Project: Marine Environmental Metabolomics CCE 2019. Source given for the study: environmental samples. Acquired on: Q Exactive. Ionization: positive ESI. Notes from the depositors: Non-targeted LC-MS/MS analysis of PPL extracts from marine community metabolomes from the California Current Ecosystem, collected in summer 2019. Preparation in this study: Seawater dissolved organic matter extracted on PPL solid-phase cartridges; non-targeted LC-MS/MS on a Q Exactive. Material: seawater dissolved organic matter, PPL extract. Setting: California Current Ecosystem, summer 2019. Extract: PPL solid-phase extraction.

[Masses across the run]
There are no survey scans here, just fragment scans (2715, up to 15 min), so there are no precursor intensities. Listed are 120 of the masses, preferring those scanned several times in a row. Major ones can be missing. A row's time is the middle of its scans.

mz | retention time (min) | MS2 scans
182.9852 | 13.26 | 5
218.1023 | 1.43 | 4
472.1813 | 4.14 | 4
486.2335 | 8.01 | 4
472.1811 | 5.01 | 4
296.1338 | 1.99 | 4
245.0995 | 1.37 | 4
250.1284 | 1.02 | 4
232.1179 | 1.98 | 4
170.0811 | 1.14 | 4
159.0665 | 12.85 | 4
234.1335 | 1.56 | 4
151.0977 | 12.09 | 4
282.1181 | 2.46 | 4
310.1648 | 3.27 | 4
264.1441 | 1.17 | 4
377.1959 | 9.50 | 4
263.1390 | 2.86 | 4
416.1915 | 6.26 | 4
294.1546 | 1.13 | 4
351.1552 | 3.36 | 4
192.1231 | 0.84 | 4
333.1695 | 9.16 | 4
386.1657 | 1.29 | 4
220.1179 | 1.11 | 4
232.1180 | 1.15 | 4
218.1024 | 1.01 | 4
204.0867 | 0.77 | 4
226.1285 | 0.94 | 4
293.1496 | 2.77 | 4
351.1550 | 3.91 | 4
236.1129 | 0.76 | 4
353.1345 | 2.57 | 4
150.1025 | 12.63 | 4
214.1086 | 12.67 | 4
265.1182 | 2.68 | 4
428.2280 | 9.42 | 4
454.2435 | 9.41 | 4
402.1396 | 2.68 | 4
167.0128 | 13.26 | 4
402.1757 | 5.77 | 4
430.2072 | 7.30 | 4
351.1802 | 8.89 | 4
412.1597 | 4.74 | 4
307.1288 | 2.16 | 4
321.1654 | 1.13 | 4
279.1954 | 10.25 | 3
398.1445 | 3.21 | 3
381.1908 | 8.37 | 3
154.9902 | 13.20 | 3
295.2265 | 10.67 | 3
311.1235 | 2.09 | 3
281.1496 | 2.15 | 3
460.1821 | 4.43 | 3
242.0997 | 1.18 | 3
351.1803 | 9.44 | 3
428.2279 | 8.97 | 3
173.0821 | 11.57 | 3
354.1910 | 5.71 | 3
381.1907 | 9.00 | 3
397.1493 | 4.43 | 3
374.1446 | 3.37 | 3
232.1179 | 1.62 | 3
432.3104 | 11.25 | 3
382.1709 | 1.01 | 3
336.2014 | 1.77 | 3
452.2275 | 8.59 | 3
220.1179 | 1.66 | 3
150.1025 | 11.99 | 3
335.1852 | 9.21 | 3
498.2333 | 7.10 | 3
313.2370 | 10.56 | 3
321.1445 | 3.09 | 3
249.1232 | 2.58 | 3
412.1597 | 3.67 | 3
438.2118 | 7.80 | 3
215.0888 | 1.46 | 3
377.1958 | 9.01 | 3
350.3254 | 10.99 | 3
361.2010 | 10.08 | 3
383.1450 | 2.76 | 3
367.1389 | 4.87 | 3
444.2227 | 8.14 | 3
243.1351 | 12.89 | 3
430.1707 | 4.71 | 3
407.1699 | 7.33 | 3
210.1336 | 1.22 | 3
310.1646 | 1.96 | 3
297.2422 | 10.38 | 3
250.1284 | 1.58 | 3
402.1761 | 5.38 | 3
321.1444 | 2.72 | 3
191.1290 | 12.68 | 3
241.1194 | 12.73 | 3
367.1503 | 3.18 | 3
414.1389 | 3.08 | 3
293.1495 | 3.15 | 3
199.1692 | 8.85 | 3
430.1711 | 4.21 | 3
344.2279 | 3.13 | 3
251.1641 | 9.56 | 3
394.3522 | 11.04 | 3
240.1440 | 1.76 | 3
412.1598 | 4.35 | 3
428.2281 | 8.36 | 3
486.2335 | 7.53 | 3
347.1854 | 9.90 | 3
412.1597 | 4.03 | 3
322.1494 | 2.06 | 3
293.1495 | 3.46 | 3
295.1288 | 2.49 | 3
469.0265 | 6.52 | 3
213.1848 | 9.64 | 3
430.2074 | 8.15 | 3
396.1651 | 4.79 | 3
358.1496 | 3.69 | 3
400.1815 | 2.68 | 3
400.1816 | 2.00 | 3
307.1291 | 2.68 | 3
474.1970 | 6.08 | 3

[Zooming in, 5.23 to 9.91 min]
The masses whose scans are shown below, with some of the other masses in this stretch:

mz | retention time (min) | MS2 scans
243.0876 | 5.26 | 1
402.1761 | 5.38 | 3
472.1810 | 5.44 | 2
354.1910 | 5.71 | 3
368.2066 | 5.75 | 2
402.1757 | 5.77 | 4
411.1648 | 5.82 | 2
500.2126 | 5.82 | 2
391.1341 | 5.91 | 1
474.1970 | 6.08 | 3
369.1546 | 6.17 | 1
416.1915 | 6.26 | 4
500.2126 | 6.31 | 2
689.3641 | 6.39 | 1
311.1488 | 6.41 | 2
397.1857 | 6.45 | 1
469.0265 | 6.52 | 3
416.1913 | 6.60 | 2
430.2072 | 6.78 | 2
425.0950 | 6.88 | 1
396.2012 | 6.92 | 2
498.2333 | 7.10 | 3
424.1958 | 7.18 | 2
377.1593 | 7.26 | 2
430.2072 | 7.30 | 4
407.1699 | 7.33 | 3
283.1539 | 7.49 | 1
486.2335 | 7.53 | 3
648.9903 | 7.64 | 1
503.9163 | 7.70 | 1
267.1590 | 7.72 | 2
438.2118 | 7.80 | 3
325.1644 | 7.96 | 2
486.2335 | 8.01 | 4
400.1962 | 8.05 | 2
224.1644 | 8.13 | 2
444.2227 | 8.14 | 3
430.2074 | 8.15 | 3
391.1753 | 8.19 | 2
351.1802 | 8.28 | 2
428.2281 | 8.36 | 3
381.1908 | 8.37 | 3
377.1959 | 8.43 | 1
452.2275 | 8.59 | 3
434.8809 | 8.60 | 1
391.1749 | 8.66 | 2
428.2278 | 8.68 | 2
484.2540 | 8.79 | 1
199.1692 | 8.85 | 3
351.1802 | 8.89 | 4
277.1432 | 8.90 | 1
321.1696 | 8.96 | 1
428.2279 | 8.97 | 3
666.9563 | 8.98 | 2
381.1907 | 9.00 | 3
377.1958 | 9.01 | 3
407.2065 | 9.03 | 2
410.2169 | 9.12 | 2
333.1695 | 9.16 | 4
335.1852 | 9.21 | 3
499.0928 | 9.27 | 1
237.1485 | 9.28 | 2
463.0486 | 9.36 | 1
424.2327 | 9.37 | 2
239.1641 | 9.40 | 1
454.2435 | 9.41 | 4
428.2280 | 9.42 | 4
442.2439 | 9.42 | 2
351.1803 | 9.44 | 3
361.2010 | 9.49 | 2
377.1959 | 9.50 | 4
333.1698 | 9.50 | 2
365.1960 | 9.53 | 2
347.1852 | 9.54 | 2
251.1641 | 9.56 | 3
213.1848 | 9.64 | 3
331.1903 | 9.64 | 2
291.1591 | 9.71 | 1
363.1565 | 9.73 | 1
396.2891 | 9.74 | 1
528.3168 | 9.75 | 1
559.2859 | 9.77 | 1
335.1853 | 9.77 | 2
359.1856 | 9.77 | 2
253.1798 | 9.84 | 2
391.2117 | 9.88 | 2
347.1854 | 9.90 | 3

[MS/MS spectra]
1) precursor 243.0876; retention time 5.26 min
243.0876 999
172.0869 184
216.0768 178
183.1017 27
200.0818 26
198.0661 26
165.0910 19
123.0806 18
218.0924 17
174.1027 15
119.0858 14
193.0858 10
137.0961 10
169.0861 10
Likely lumichrome, Cc1cc2nc3[nH]c(=O)[nH]c(=O)c3nc2cc1C or a close isomer (C12H10N4O2, [M+H]+).
Peak formulas, by exact mass: m/z 119.0858 C9H11+; m/z 172.0869 C10H10N3+ (loss of C2HNO2); m/z 198.0661 C11H8N3O+ (loss of CH3NO); m/z 200.0818 C11H10N3O+ (loss of HNCO); m/z 216.0768 C11H10N3O2+ (loss of HCN); m/z 243.0876 C12H11N4O2+ precursor

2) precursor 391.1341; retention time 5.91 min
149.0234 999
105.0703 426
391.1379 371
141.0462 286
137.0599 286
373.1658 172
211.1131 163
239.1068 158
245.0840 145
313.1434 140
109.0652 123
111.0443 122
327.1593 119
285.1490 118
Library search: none. Formula: undetermined. Low-mass fragments fit 111.0443 C6H7O2+, 109.0652 C7H9O+, 105.0703 C8H9+.

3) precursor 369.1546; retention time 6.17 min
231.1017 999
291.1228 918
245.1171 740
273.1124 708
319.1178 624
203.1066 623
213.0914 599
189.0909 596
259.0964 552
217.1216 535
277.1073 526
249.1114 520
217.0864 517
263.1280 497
Ion C18H25O8+, likely [M+H]+ of C18H24O8; structure open.
Peak formulas, by exact mass: m/z 189.0909 C12H13O2+; m/z 203.1066 C13H15O2+; m/z 217.0864 C13H13O3+; m/z 231.1017 C14H15O3+; m/z 245.1171 C15H17O3+; m/z 259.0964 C15H15O4+; m/z 263.1280 C15H19O4+; m/z 273.1124 C16H17O4+; m/z 277.1073 C15H17O5+ (loss of C3H8O3); m/z 291.1228 C16H19O5+ (loss of C2H6O3); m/z 319.1178 C17H19O6+

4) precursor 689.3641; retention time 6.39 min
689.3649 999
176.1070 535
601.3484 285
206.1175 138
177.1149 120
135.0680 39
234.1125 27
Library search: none. Tentative formulas, best first: C36H53N2O11+ 0.22.

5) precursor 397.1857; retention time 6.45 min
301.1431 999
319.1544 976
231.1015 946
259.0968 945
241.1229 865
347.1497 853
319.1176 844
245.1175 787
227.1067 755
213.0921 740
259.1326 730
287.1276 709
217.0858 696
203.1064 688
Ion C20H29O8+, likely [M+H]+ of C20H28O8; structure open.
Peak formulas, by exact mass: m/z 203.1064 C13H15O2+; m/z 213.0921 C14H13O2+; m/z 217.0858 C13H13O3+; m/z 231.1015 C14H15O3+; m/z 245.1175 C15H17O3+; m/z 287.1276 C17H19O4+; m/z 319.1176 C17H19O6+; m/z 319.1544 C18H23O5+ (loss of C2H6O3); m/z 347.1497 C19H23O6+

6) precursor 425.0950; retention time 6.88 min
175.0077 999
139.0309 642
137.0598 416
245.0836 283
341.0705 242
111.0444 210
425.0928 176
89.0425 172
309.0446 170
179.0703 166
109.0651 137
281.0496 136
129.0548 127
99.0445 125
Best ion formula, uncertain: C18H27Cl2O5S+.
Peak formulas, by exact mass: m/z 89.0425 C4H9S+; m/z 99.0445 C5H7O2+; m/z 109.0651 C7H9O+; m/z 111.0444 C6H7O2+; m/z 129.0548 C6H9O3+; m/z 137.0598 C8H9O2+; m/z 139.0309 C8H8Cl+; m/z 175.0077 C8H9Cl2+; m/z 179.0703 C10H11O3+; m/z 281.0496 C15H15Cl2O+; m/z 309.0446 C16H15Cl2O2+; m/z 341.0705 C17H19Cl2O3+; m/z 425.0928 C18H27Cl2O5S+ precursor

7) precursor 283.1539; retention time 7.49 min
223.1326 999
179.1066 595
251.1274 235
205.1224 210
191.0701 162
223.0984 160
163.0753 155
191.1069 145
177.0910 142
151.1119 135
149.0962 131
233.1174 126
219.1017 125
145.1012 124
Ion C15H23O5+, likely [M+H]+ of C15H22O5; structure open.
Peak formulas, by exact mass: m/z 145.1012 C11H13+; m/z 149.0962 C10H13O+; m/z 151.1119 C10H15O+; m/z 163.0753 C10H11O2+; m/z 177.0910 C11H13O2+; m/z 179.1066 C11H15O2+; m/z 191.1069 C12H15O2+ (loss of C3H8O3); m/z 205.1224 C13H17O2+ (loss of C2H6O3); m/z 219.1017 C13H15O3+; m/z 233.1174 C14H17O3+

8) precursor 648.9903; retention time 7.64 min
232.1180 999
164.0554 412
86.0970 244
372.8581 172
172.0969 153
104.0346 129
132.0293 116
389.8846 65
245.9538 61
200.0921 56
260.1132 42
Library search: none. Formula: undetermined. Low-mass fragments fit 104.0346 C3H6NO3+, 86.0970 C5H12N+.

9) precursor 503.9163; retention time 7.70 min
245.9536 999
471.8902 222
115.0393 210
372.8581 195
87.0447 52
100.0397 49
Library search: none. Formula: undetermined. Low-mass fragments fit 115.0393 C5H7O3+, 87.0447 C4H7O2+.

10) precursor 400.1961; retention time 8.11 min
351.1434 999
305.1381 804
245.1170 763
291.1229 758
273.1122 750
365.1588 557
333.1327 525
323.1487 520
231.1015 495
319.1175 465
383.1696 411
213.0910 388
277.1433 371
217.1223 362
Ion C19H30NO8+, likely [M+NH4]+ of C19H26O8; structure open.
Peak formulas, by exact mass: m/z 213.0910 C14H13O2+; m/z 217.1223 C14H17O2+; m/z 273.1122 C16H17O4+; m/z 277.1433 C16H21O4+; m/z 291.1229 C16H19O5+; m/z 305.1381 C17H21O5+; m/z 319.1175 C17H19O6+; m/z 323.1487 C17H23O6+ (loss of C2H7NO2)

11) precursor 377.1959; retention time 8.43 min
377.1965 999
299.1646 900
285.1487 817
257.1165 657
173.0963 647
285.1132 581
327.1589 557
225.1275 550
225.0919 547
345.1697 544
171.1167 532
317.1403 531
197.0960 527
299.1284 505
Ion formula C21H29O6+; adduct and structure open. May be an in-source fragment.
Peak formulas, by exact mass: m/z 171.1167 C13H15+; m/z 173.0963 C12H13O+; m/z 197.0960 C14H13O+; m/z 225.1275 C16H17O+; m/z 285.1487 C18H21O3+ (loss of C3H8O3); m/z 299.1284 C18H19O4+; m/z 299.1646 C19H23O3+ (loss of C2H6O3); m/z 317.1403 C18H21O5+ (loss of C3H8O); m/z 327.1589 C20H23O4+; m/z 345.1697 C20H25O5+ (loss of CH4O); m/z 377.1965 C21H29O6+ precursor

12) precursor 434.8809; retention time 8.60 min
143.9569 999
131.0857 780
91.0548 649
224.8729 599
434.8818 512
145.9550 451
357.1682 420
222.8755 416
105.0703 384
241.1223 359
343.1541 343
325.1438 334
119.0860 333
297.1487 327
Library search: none. Formula: undetermined. Low-mass fragments fit 131.0857 C10H11+, 119.0860 C9H11+, 105.0703 C8H9+, 91.0548 C7H7+.

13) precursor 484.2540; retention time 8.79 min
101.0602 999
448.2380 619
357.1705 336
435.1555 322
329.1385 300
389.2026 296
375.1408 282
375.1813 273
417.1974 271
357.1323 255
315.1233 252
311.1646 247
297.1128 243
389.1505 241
Ion formula C24H38NO9+; adduct and structure open. A better scan would help confirm this.

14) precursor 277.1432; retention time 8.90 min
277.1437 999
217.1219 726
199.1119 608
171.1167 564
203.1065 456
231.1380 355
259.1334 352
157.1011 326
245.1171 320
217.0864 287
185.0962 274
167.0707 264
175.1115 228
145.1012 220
Ion formula C16H21O4+; adduct and structure open.
Peak formulas, by exact mass: m/z 145.1012 C11H13+; m/z 157.1011 C12H13+; m/z 167.0707 C9H11O3+; m/z 171.1167 C13H15+; m/z 175.1115 C12H15O+; m/z 185.0962 C13H13O+ (loss of C3H8O3); m/z 199.1119 C14H15O+ (loss of C2H6O3); m/z 203.1065 C13H15O2+ (loss of C3H6O2); m/z 217.0864 C13H13O3+ (loss of C3H8O); m/z 231.1380 C15H19O2+ (loss of CH2O2); m/z 245.1171 C15H17O3+ (loss of CH4O); m/z 259.1334 C16H19O3+ (loss of H2O); m/z 277.1437 C16H21O4+ precursor

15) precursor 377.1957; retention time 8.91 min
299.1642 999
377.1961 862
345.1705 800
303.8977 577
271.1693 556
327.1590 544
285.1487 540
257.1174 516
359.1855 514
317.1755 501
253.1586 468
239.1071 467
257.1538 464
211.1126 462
Ion formula C21H29O6+; adduct and structure open. May be an in-source fragment.
Peak formulas, by exact mass: m/z 211.1126 C15H15O+; m/z 253.1586 C18H21O+; m/z 257.1174 C16H17O3+; m/z 257.1538 C17H21O2+; m/z 271.1693 C18H23O2+; m/z 285.1487 C18H21O3+ (loss of C3H8O3); m/z 299.1642 C19H23O3+ (loss of C2H6O3); m/z 317.1755 C19H25O4+ (loss of C2H4O2); m/z 327.1590 C20H23O4+; m/z 345.1705 C20H25O5+ (loss of CH4O); m/z 359.1855 C21H27O5+ (loss of H2O); m/z 377.1961 C21H29O6+ precursor

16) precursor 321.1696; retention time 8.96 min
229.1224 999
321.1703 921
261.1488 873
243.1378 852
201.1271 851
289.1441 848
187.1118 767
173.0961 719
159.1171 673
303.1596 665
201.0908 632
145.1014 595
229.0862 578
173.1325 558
Ion formula C18H25O5+; adduct and structure open.
Peak formulas, by exact mass: m/z 145.1014 C11H13+; m/z 159.1171 C12H15+; m/z 173.0961 C12H13O+; m/z 173.1325 C13H17+; m/z 187.1118 C13H15O+; m/z 201.0908 C13H13O2+; m/z 201.1271 C14H17O+; m/z 229.1224 C15H17O2+ (loss of C3H8O3); m/z 243.1378 C16H19O2+ (loss of C2H6O3); m/z 261.1488 C16H21O3+ (loss of C2H4O2); m/z 289.1441 C17H21O4+ (loss of CH4O); m/z 303.1596 C18H23O4+ (loss of H2O); m/z 321.1703 C18H25O5+ precursor

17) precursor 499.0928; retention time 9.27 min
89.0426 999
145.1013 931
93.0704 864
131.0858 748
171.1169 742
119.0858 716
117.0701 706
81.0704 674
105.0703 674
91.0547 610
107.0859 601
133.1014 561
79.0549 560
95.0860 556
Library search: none. Formula: undetermined. Low-mass fragments fit 171.1169 C13H15+, 145.1013 C11H13+, 133.1014 C10H13+, 131.0858 C10H11+, 119.0858 C9H11+, 117.0701 C9H9+, 107.0859 C8H11+, 105.0703 C8H9+, 95.0860 C7H11+, 93.0704 C7H9+, 91.0547 C7H7+, 81.0704 C6H9+, 79.0549 C6H7+.

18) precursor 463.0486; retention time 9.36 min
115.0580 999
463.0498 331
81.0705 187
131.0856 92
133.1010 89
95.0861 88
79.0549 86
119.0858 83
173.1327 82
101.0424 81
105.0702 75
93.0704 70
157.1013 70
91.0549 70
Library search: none. Tentative formulas, best first: C24H15O8S+ 0.54. Low-mass fragments fit 157.1013 C12H13+, 133.1010 C10H13+, 131.0856 C10H11+, 119.0858 C9H11+, 105.0702 C8H9+, 95.0861 C7H11+, 93.0704 C7H9+, 91.0549 C7H7+, 81.0705 C6H9+, 79.0549 C6H7+.

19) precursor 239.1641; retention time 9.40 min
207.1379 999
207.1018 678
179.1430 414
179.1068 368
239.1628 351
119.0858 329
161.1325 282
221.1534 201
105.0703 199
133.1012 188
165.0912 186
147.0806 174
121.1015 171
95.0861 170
Ion C14H23O3+, likely [M+H]+ of C14H22O3; structure open.
Peak formulas, by exact mass: m/z 95.0861 C7H11+; m/z 105.0703 C8H9+; m/z 119.0858 C9H11+; m/z 121.1015 C9H13+; m/z 133.1012 C10H13+; m/z 161.1325 C12H17+ (loss of C2H6O3); m/z 165.0912 C10H13O2+ (loss of C4H10O); m/z 179.1068 C11H15O2+ (loss of C3H8O); m/z 179.1430 C12H19O+ (loss of C2H4O2); m/z 207.1379 C13H19O2+ (loss of CH4O); m/z 221.1534 C14H21O2+ (loss of H2O); m/z 239.1628 C14H23O3+ precursor

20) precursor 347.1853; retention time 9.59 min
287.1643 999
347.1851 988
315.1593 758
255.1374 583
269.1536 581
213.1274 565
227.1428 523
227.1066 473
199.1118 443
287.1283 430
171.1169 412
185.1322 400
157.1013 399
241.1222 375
Ion formula C20H27O5+; adduct and structure open.
Peak formulas, by exact mass: m/z 157.1013 C12H13+; m/z 171.1169 C13H15+; m/z 185.1322 C14H17+; m/z 199.1118 C14H15O+; m/z 213.1274 C15H17O+; m/z 227.1066 C15H15O2+; m/z 241.1222 C16H17O2+; m/z 269.1536 C18H21O2+ (loss of C2H6O3); m/z 287.1283 C17H19O4+ (loss of C3H8O); m/z 287.1643 C18H23O3+ (loss of C2H4O2); m/z 315.1593 C19H23O4+ (loss of CH4O); m/z 347.1851 C20H27O5+ precursor

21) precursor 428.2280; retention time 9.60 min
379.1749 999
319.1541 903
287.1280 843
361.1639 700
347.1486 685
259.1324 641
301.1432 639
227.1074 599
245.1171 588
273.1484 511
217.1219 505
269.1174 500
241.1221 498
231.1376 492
Ion C21H34NO8+, likely [M+NH4]+ of C21H30O8; structure open.
Peak formulas, by exact mass: m/z 227.1074 C15H15O2+; m/z 301.1432 C18H21O4+; m/z 319.1541 C18H23O5+; m/z 379.1749 C20H27O7+

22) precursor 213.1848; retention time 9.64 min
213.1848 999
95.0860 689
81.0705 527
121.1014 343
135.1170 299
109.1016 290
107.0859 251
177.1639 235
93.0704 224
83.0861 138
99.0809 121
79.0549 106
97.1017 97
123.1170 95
Ion C13H25O2+, likely [M+H]+ of C13H24O2; structure open.
Peak formulas, by exact mass: m/z 79.0549 C6H7+; m/z 81.0705 C6H9+; m/z 83.0861 C6H11+; m/z 93.0704 C7H9+; m/z 95.0860 C7H11+; m/z 97.1017 C7H13+; m/z 99.0809 C6H11O+; m/z 107.0859 C8H11+; m/z 109.1016 C8H13+; m/z 123.1170 C9H15+ (loss of C4H10O2); m/z 135.1170 C10H15+; m/z 177.1639 C13H21+ (loss of 2 H2O); m/z 213.1848 C13H25O2+ precursor

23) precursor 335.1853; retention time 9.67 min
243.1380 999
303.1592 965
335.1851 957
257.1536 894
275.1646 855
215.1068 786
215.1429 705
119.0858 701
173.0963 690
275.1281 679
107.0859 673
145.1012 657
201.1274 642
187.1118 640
Ion formula C19H27O5+; adduct and structure open.
Peak formulas, by exact mass: m/z 107.0859 C8H11+; m/z 119.0858 C9H11+; m/z 145.1012 C11H13+; m/z 173.0963 C12H13O+; m/z 187.1118 C13H15O+; m/z 201.1274 C14H17O+; m/z 215.1068 C14H15O2+; m/z 215.1429 C15H19O+; m/z 243.1380 C16H19O2+ (loss of C3H8O3); m/z 257.1536 C17H21O2+ (loss of C2H6O3); m/z 275.1281 C16H19O4+ (loss of C3H8O); m/z 275.1646 C17H23O3+ (loss of C2H4O2); m/z 303.1592 C18H23O4+ (loss of CH4O); m/z 335.1851 C19H27O5+ precursor

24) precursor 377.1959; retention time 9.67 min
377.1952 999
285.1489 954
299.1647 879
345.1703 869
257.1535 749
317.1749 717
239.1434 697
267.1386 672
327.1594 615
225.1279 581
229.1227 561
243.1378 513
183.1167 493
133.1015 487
Ion formula C21H29O6+; adduct and structure open.
Peak formulas, by exact mass: m/z 133.1015 C10H13+; m/z 183.1167 C14H15+; m/z 225.1279 C16H17O+; m/z 229.1227 C15H17O2+; m/z 239.1434 C17H19O+; m/z 243.1378 C16H19O2+; m/z 257.1535 C17H21O2+; m/z 267.1386 C18H19O2+; m/z 285.1489 C18H21O3+ (loss of C3H8O3); m/z 299.1647 C19H23O3+ (loss of C2H6O3); m/z 317.1749 C19H25O4+ (loss of C2H4O2); m/z 327.1594 C20H23O4+; m/z 345.1703 C20H25O5+ (loss of CH4O); m/z 377.1952 C21H29O6+ precursor

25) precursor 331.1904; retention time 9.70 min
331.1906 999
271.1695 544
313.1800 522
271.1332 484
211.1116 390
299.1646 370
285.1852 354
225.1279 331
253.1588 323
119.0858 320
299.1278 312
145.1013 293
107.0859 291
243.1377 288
Ion formula C20H27O4+; adduct and structure open.
Peak formulas, by exact mass: m/z 107.0859 C8H11+; m/z 119.0858 C9H11+; m/z 145.1013 C11H13+; m/z 211.1116 C15H15O+; m/z 225.1279 C16H17O+; m/z 253.1588 C18H21O+ (loss of C2H6O3); m/z 271.1332 C17H19O3+ (loss of C3H8O); m/z 271.1695 C18H23O2+ (loss of C2H4O2); m/z 285.1852 C19H25O2+ (loss of CH2O2); m/z 299.1646 C19H23O3+ (loss of CH4O); m/z 313.1800 C20H25O3+ (loss of H2O); m/z 331.1906 C20H27O4+ precursor

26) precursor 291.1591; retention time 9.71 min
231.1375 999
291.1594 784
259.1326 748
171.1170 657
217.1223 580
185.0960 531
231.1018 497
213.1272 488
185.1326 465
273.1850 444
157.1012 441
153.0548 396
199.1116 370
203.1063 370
Ion formula C17H23O4+; adduct and structure open.
Peak formulas, by exact mass: m/z 153.0548 C8H9O3+; m/z 157.1012 C12H13+; m/z 171.1170 C13H15+; m/z 185.0960 C13H13O+; m/z 185.1326 C14H17+; m/z 199.1116 C14H15O+ (loss of C3H8O3); m/z 213.1272 C15H17O+ (loss of C2H6O3); m/z 217.1223 C14H17O2+ (loss of C3H6O2); m/z 231.1018 C14H15O3+ (loss of C3H8O); m/z 291.1594 C17H23O4+ precursor

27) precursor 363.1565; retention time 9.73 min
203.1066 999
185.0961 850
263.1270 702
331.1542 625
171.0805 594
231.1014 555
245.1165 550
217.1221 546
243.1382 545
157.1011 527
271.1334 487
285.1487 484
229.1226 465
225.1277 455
Reads as calcium adduct ion (CaC14H29NO7+).

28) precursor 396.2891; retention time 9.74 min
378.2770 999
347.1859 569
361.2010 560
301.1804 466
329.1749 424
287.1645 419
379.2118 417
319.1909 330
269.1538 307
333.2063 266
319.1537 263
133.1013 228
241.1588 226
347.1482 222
Ion formula C26H38NO2+; adduct and structure open. A better scan would help confirm this.

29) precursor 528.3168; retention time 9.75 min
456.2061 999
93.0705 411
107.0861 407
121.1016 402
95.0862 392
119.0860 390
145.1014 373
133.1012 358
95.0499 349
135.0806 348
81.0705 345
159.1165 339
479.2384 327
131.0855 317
Best ion formula, uncertain: C27H46NO9+. A better scan would help confirm this.
Peak formulas, by exact mass: m/z 81.0705 C6H9+; m/z 93.0705 C7H9+; m/z 95.0499 C6H7O+; m/z 95.0862 C7H11+; m/z 107.0861 C8H11+; m/z 119.0860 C9H11+; m/z 121.1016 C9H13+; m/z 131.0855 C10H11+; m/z 133.1012 C10H13+; m/z 135.0806 C9H11O+; m/z 145.1014 C11H13+; m/z 159.1165 C12H15+

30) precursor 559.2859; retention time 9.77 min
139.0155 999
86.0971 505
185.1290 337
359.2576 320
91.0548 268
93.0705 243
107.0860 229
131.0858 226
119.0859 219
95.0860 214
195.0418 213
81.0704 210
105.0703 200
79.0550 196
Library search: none. Formula: undetermined. Low-mass fragments fit 131.0858 C10H11+, 119.0859 C9H11+, 107.0860 C8H11+, 105.0703 C8H9+, 95.0860 C7H11+, 93.0705 C7H9+, 91.0548 C7H7+, 86.0971 C5H12N+, 81.0704 C6H9+, 79.0550 C6H7+.

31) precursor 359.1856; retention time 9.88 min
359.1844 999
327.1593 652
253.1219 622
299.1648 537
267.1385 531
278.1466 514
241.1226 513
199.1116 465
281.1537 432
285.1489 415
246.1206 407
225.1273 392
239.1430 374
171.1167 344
Ion formula C21H27O5+; adduct and structure open.
Peak formulas, by exact mass: m/z 171.1167 C13H15+; m/z 199.1116 C14H15O+; m/z 225.1273 C16H17O+; m/z 239.1430 C17H19O+; m/z 241.1226 C16H17O2+; m/z 267.1385 C18H19O2+ (loss of C3H8O3); m/z 281.1537 C19H21O2+ (loss of C2H6O3); m/z 285.1489 C18H21O3+ (loss of C3H6O2); m/z 299.1648 C19H23O3+ (loss of C2H4O2); m/z 327.1593 C20H23O4+ (loss of CH4O); m/z 359.1844 C21H27O5+ precursor

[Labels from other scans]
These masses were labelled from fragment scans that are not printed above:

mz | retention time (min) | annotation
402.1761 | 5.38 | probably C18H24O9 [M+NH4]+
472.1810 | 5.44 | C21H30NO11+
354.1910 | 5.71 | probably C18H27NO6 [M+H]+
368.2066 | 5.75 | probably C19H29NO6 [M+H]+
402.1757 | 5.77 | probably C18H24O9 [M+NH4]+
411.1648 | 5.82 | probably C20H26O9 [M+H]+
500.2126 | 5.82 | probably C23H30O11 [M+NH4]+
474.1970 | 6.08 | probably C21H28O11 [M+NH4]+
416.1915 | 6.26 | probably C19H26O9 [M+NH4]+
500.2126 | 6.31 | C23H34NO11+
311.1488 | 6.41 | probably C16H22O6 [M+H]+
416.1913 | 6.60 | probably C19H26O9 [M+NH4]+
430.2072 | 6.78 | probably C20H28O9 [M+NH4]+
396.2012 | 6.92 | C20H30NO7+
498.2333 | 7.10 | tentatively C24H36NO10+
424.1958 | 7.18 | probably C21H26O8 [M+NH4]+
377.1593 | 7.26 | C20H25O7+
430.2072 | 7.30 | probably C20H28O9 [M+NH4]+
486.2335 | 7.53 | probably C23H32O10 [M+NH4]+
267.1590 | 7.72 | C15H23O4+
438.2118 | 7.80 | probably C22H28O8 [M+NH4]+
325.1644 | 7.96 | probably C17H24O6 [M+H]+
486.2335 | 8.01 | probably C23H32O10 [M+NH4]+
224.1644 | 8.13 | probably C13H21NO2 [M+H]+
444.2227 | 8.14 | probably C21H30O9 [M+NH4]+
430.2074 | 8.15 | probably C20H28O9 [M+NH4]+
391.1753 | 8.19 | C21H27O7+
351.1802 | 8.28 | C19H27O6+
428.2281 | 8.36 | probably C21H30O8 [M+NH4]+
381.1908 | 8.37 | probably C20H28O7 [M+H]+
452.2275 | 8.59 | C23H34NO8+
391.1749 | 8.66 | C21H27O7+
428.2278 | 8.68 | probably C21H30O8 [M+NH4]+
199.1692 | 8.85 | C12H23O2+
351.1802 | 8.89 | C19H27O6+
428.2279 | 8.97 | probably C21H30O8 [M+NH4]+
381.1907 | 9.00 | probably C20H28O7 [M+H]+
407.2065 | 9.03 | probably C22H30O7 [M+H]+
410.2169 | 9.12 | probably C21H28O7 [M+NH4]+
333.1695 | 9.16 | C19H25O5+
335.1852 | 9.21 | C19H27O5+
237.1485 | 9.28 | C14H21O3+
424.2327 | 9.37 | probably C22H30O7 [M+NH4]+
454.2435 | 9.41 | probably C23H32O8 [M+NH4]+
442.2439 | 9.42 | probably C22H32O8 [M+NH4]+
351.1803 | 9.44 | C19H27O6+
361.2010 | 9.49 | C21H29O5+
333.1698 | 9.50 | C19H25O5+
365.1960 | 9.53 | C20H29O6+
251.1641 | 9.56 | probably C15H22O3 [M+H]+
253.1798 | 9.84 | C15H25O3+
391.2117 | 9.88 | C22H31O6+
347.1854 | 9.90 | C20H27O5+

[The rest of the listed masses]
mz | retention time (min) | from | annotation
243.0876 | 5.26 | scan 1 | likely lumichrome or an isomer, C12H10N4O2 [M+H]+
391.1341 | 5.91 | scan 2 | no label
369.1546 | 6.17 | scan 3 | probably C18H24O8 [M+H]+
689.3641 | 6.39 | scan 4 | no label
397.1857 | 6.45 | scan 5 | probably C20H28O8 [M+H]+
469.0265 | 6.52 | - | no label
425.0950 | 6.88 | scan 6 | tentatively C18H27Cl2O5S+
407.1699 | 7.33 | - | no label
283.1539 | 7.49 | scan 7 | probably C15H22O5 [M+H]+
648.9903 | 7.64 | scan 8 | no label
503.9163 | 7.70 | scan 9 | no label
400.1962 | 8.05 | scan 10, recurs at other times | probably C19H26O8 [M+NH4]+ (perhaps background, or a peak's tail)
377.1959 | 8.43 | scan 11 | C21H29O6+
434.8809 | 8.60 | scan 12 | no label
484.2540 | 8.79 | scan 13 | probably C24H38NO9+
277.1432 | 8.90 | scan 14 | C16H21O4+
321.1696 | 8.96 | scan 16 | C18H25O5+
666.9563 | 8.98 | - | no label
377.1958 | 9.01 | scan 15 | C21H29O6+
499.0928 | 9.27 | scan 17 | no label
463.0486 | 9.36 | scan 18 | no label
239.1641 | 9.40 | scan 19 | probably C14H22O3 [M+H]+
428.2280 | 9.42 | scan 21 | probably C21H30O8 [M+NH4]+
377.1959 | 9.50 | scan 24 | C21H29O6+
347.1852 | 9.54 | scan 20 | C20H27O5+
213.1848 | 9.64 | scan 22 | probably C13H24O2 [M+H]+
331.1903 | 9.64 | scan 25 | C20H27O4+
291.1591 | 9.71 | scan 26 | C17H23O4+
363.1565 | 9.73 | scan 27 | probably a calcium adduct ion
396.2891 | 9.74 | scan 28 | probably C26H38NO2+
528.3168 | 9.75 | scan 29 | tentatively C27H46NO9+
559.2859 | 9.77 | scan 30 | no label
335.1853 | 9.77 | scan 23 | C19H27O5+
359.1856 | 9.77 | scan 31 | C21H27O5+